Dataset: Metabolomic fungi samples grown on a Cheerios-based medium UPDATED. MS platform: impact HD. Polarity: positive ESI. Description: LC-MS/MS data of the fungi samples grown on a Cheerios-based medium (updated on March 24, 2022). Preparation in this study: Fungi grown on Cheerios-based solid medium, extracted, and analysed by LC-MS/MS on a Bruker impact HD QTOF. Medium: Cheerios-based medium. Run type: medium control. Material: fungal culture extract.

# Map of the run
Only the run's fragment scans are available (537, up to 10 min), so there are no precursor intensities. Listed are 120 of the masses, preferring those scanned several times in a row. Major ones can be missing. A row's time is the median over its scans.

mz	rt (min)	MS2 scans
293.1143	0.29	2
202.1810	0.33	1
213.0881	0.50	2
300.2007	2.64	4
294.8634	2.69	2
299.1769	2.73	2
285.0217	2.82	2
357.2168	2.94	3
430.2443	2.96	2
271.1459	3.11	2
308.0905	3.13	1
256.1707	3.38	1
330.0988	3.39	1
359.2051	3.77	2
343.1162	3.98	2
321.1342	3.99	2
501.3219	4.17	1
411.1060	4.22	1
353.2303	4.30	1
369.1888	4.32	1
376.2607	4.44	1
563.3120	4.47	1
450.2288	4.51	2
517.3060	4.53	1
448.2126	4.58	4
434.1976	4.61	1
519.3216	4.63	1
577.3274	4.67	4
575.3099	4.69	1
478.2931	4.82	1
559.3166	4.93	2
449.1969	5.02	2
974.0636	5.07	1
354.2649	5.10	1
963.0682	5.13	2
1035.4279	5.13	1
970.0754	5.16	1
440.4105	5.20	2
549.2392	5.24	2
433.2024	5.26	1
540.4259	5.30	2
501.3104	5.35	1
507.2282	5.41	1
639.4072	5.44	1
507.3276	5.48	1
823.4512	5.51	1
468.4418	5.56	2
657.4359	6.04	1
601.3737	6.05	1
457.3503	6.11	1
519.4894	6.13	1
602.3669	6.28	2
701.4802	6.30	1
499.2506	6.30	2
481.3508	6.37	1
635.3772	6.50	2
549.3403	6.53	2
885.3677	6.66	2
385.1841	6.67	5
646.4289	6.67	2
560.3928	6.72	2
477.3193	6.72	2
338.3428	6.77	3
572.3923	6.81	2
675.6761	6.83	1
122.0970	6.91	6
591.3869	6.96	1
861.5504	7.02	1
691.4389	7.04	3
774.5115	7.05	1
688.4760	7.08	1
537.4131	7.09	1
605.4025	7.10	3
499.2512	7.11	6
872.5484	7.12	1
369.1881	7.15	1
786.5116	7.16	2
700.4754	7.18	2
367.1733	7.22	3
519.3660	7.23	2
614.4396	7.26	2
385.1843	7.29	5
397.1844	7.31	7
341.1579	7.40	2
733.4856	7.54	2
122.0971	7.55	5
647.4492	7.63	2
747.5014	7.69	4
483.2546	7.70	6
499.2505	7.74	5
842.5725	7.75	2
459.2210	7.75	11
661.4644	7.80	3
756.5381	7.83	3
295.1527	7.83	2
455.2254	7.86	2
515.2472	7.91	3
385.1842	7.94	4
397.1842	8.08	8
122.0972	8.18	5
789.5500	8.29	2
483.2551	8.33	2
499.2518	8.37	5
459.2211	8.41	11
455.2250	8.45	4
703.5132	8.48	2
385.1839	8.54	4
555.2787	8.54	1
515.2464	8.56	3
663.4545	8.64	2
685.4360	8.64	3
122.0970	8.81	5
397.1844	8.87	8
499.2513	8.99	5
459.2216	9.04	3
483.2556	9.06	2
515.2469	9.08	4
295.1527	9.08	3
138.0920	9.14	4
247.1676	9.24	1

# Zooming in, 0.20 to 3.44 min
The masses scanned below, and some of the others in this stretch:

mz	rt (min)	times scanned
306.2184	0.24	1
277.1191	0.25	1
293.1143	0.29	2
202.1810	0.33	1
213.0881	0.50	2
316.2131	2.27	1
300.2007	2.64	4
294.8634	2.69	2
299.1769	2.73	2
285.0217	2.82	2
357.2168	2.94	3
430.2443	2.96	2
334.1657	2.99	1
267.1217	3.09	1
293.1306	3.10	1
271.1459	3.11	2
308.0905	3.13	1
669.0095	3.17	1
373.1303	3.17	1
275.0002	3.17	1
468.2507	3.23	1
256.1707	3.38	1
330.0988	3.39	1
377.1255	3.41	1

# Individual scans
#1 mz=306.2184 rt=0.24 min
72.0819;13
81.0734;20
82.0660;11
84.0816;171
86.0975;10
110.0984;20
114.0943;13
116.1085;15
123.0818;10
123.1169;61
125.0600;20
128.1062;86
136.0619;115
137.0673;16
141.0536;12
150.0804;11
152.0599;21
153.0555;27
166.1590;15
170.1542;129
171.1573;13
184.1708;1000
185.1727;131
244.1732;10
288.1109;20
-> Candidate ion formulas, none certain: C17H28N3O2+ 0.34. By mass alone: 123.1169 C9H15+, 84.0816 C5H10N+.

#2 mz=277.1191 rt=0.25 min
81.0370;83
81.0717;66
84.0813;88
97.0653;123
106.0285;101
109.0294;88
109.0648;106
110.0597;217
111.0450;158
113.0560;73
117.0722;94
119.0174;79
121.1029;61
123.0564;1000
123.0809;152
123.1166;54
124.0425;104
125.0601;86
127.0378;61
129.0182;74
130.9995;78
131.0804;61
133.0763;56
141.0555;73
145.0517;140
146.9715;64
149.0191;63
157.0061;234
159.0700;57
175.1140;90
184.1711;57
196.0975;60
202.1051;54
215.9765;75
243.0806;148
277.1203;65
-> Tentative composition C14H17N2O4+.
Annotated peaks:
m/z 84.0813 C5H10N+
m/z 97.0653 C6H9O+
m/z 106.0285 C6H4NO+
m/z 109.0294 C6H5O2+
m/z 109.0648 C7H9O+
m/z 110.0597 C6H8NO+
m/z 111.0450 C6H7O2+
m/z 121.1029 C9H13+
m/z 123.0564 C6H7N2O+
m/z 123.0809 C8H11O+
m/z 125.0601 C7H9O2+
m/z 129.0182 C5H5O4+
m/z 133.0763 C8H9N2+
m/z 141.0555 C7H9O3+
m/z 196.0975 C10H14NO3+ (C4H3NO lost)
m/z 277.1203 C14H17N2O4+ precursor

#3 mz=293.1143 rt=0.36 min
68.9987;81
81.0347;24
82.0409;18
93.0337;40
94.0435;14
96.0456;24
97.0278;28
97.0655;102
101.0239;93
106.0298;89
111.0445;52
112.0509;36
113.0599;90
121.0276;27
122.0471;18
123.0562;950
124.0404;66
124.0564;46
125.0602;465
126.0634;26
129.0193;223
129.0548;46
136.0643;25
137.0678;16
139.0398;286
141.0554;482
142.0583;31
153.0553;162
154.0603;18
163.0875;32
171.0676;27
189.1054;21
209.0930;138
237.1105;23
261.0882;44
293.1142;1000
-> Tentative composition C14H17N2O5+.
Annotated peaks:
m/z 93.0337 C6H5O+
m/z 97.0655 C6H9O+
m/z 101.0239 C4H5O3+
m/z 106.0298 C6H4NO+
m/z 111.0445 C6H7O2+
m/z 113.0599 C6H9O2+
m/z 123.0562 C6H7N2O+
m/z 124.0404 C6H6NO2+
m/z 125.0602 C7H9O2+
m/z 129.0193 C5H5O4+
m/z 129.0548 C6H9O3+
m/z 139.0398 C7H7O3+
m/z 141.0554 C7H9O3+
m/z 153.0553 C8H9O3+
m/z 261.0882 C13H13N2O4+ (CH4O lost)
m/z 293.1142 C14H17N2O5+ precursor

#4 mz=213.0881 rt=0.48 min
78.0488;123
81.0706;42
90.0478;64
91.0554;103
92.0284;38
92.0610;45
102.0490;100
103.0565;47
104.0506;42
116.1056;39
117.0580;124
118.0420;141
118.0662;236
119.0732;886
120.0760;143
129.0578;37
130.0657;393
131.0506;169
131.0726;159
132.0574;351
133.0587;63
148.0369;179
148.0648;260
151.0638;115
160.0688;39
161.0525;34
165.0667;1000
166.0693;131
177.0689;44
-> Level 3: C9H12N2O4 | [M+H]+ | NC(CO)C(O)c1ccc([N+](=O)[O-])cc1 or isomer.
Annotated peaks:
m/z 117.0580 C8H7N+•
m/z 118.0420 C8H6O+•
m/z 118.0662 C8H8N+ (CH5NO4 lost)
m/z 119.0732 C8H9N+•
m/z 148.0648 C8H8N2O+•
m/z 151.0638 C8H9NO2+•
m/z 165.0667 C8H9N2O2+ (CH4O2 lost)

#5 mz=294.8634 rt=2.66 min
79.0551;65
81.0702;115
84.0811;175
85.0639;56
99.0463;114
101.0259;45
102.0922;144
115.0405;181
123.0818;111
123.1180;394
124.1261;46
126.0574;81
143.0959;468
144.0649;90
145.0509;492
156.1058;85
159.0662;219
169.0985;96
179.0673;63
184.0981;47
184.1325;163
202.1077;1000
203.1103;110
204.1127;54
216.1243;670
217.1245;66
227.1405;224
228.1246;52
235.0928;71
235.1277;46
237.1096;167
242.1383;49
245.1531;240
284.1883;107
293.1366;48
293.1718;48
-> By mass alone: 84.0811 C5H10N+, 81.0702 C6H9+, 79.0551 C6H7+.

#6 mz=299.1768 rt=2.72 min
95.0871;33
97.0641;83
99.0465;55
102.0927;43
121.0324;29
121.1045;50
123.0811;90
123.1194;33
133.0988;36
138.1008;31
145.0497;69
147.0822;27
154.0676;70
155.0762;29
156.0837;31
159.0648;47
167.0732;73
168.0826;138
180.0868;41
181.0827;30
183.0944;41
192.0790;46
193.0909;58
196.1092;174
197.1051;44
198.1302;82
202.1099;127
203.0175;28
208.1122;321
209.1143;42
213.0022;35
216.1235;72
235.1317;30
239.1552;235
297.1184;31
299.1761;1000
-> Composition C18H23N2O2+; not identified further. Class: Ergoline and derivatives.
Annotated peaks:
m/z 95.0871 C7H11+
m/z 102.0927 C5H12NO+
m/z 123.0811 C8H11O+
m/z 133.0988 C5H13N2O2+
m/z 147.0822 C10H11O+
m/z 167.0732 C12H9N+•
m/z 168.0826 C12H10N+
m/z 193.0909 C14H11N+•
m/z 202.1099 C12H14N2O+•
m/z 208.1122 C15H14N+ (C3H9NO2 lost)
m/z 239.1552 C16H19N2+ (C2H4O2 lost)
m/z 299.1761 C18H23N2O2+ precursor

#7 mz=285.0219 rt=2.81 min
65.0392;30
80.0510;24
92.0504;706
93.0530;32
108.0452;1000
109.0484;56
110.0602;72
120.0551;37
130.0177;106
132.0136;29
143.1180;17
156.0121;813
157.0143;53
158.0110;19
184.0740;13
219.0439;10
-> Putatively Sulfachloropyridazine (C10H9ClN4O2S, [M+H]+): Nc1ccc(S(=O)(=O)Nc2ccc(Cl)nn2)cc1. Class: Benzene and substituted derivatives.
Annotated peaks:
m/z 65.0392 C5H5+
m/z 80.0510 C5H6N+
m/z 92.0504 C6H6N+ (piece *c1ccc(N)cc1)
m/z 108.0452 C6H6NO+
m/z 110.0602 C6H8NO+
m/z 120.0551 C6H6N3+
m/z 130.0177 C4H5ClN3+ (piece *Nc1ccc(Cl)nn1)
m/z 156.0121 C6H6NO2S+ (piece *S(=O)(=O)c1ccc(N)cc1)

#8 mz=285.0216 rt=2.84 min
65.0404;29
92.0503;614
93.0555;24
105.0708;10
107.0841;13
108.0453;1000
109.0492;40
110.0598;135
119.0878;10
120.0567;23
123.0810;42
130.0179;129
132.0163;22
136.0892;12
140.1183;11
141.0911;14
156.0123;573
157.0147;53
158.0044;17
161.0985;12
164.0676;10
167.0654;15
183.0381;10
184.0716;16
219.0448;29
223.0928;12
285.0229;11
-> [M+H]+ of Sulfachloropyridazine (C10H9ClN4O2S); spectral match. Nc1ccc(S(=O)(=O)Nc2ccc(Cl)nn2)cc1. Compound class: Benzene and substituted derivatives.
Annotated peaks:
m/z 92.0503 C6H6N+ (piece *c1ccc(N)cc1)
m/z 108.0453 C6H6NO+
m/z 110.0598 C6H8NO+
m/z 120.0567 C6H6N3+
m/z 130.0179 C4H5ClN3+ (piece *Nc1ccc(Cl)nn1)
m/z 156.0123 C6H6NO2S+ (piece *S(=O)(=O)c1ccc(N)cc1)
m/z 285.0229 C10H10ClN4O2S+ precursor

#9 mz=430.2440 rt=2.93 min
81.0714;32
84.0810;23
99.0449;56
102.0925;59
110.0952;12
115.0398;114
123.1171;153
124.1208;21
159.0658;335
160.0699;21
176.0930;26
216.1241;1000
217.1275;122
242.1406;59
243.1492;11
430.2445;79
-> [M+H]+ of C21H35NO8, probably COC(=O)CCC(=O)OCCN1C(C)(C)CC(OC(=O)CCC(=O)OC)CC1(C)C. Class: Carboxylic acids and derivatives.
Ranked candidates for C21H35NO8 [M+H]+:
78% COC(=O)CCC(=O)OCCN1C(C)(C)CC(OC(=O)CCC(=O)OC)CC1(C)C
22% other
Annotated peaks:
m/z 99.0449 C5H7O2+
m/z 102.0925 C5H12NO+
m/z 115.0398 C5H7O3+ (piece *C(=O)CCC(=O)OC)
m/z 123.1171 C9H15+
m/z 159.0658 C7H11O4+ (piece *CCOC(=O)CCC(=O)OC)
m/z 216.1241 C10H18NO4+
m/z 242.1406 C12H20NO4+
m/z 430.2445 C21H36NO8+ precursor

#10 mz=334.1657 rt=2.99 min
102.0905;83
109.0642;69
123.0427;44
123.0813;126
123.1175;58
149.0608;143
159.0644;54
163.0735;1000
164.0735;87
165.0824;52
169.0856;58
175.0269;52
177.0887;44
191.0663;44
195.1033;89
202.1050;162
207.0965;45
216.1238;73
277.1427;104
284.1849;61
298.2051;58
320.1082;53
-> Tentative composition C18H24NO5+. Much of the strong signal is not assigned to this ion.

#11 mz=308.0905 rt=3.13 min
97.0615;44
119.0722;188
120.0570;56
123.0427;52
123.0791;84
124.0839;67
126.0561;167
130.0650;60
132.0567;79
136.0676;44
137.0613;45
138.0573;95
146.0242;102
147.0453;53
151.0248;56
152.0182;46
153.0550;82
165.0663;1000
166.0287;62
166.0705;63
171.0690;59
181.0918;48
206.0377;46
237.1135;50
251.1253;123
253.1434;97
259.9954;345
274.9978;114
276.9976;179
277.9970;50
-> Tentative composition C16H15NNaO4+. This scan alone may not settle the call.

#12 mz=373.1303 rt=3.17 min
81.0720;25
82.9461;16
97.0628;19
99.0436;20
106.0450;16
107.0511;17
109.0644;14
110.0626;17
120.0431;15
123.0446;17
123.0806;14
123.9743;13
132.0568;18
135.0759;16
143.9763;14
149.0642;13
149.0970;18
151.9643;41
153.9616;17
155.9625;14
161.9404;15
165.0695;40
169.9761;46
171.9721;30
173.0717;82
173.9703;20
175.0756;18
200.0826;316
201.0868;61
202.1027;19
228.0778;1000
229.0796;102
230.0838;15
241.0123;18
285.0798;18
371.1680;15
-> [M+H]+ of C21H16N4O3; best candidate, uncertain: Alantrypinone, CC12NC(=O)C(CC13C(=O)Nc1ccccc13)n1c2nc2ccccc2c1=O. Class: Pyridopyrimidines.
Ranked candidates for C21H16N4O3 [M+H]+:
58% Alantrypinone, CC12NC(=O)C(CC13C(=O)Nc1ccccc13)n1c2nc2ccccc2c1=O
42% other
Annotated peaks:
m/z 173.0717 C10H9N2O+
m/z 200.0826 C11H10N3O+
m/z 228.0778 C12H10N3O2+

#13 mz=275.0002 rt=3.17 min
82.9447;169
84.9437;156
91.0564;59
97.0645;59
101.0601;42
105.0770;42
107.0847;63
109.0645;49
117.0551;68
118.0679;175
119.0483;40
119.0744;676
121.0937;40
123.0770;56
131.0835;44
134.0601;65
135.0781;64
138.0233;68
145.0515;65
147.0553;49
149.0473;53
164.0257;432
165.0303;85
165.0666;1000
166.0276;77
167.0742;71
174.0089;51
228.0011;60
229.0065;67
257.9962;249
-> Tentative composition C10H9Cl2N2O3+.
Annotated peaks:
m/z 82.9447 CHCl2+
m/z 97.0645 C6H9O+
m/z 109.0645 C7H9O+
m/z 119.0744 C8H9N+•
m/z 134.0601 C8H8NO+
m/z 147.0553 C8H7N2O+
m/z 165.0666 C8H9N2O2+
m/z 257.9962 C10H8Cl2N2O2+•

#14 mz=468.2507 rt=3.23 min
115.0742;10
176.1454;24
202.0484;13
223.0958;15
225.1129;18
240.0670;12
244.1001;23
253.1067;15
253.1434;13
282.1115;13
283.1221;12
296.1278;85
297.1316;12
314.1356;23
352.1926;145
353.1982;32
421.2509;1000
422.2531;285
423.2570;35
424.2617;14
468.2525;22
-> Likely formula C26H33N3O5 ([M+H]+, ion C26H34N3O5+).

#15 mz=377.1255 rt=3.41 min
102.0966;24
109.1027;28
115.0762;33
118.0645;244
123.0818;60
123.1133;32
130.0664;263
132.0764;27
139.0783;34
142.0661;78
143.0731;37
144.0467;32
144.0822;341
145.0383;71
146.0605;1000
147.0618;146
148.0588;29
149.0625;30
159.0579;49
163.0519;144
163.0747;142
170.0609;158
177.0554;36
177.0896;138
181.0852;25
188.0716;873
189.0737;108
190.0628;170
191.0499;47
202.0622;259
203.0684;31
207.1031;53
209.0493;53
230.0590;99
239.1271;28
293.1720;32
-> Likely formula C20H16N4O4 ([M+H]+, ion C20H17N4O4+).
Ranked candidates for C20H16N4O4 [M+H]+:
44% O=C(NC(Cc1c[nH]c2ccccc12)C(=O)O)c1n[nH]c(=O)c2ccccc12
56% other
Annotated peaks:
m/z 123.0818 C8H11O+
m/z 130.0664 C9H8N+
m/z 142.0661 C10H8N+
m/z 144.0822 C10H10N+
m/z 146.0605 C9H8NO+
m/z 163.0519 C8H7N2O2+
m/z 163.0747 C8H9N3O+•
m/z 170.0609 C11H8NO+
m/z 177.0896 C9H11N3O+•
m/z 188.0716 C11H10NO2+
m/z 190.0628 C9H8N3O2+
m/z 202.0622 C10H8N3O2+

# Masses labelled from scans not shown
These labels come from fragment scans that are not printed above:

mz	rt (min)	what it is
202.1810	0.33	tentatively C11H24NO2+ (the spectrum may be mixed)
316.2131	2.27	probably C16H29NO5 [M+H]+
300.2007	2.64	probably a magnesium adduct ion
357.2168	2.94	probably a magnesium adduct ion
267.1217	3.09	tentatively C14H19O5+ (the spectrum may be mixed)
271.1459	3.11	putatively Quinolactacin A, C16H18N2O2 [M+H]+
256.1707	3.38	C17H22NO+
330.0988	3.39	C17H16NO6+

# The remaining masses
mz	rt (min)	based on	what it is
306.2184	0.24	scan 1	unknown
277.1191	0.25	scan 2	tentatively C14H17N2O4+
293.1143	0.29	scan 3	tentatively C14H17N2O5+
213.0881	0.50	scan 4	tentatively NC(CO)C(O)c1ccc([N+](=O)[O-])cc1 or an isomer, C9H12N2O4 [M+H]+
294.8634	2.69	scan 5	unknown
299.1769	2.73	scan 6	C18H23N2O2+
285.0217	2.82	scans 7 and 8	putatively Sulfachloropyridazine, C10H9ClN4O2S [M+H]+, often an added standard
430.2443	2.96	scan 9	likely COC(=O)CCC(=O)OCCN1C(C)(C)CC(OC(=O)CCC(=O)OC)CC1(C)C, C21H35NO8 [M+H]+, usually a lab contaminant
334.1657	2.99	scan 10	tentatively C18H24NO5+ (the spectrum may be mixed)
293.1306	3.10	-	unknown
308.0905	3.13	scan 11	tentatively C16H15NNaO4+
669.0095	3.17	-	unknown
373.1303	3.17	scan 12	tentatively Alantrypinone, C21H16N4O3 [M+H]+
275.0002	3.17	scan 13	tentatively C10H9Cl2N2O3+
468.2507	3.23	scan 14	probably C26H33N3O5 [M+H]+
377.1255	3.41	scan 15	probably C20H16N4O4 [M+H]+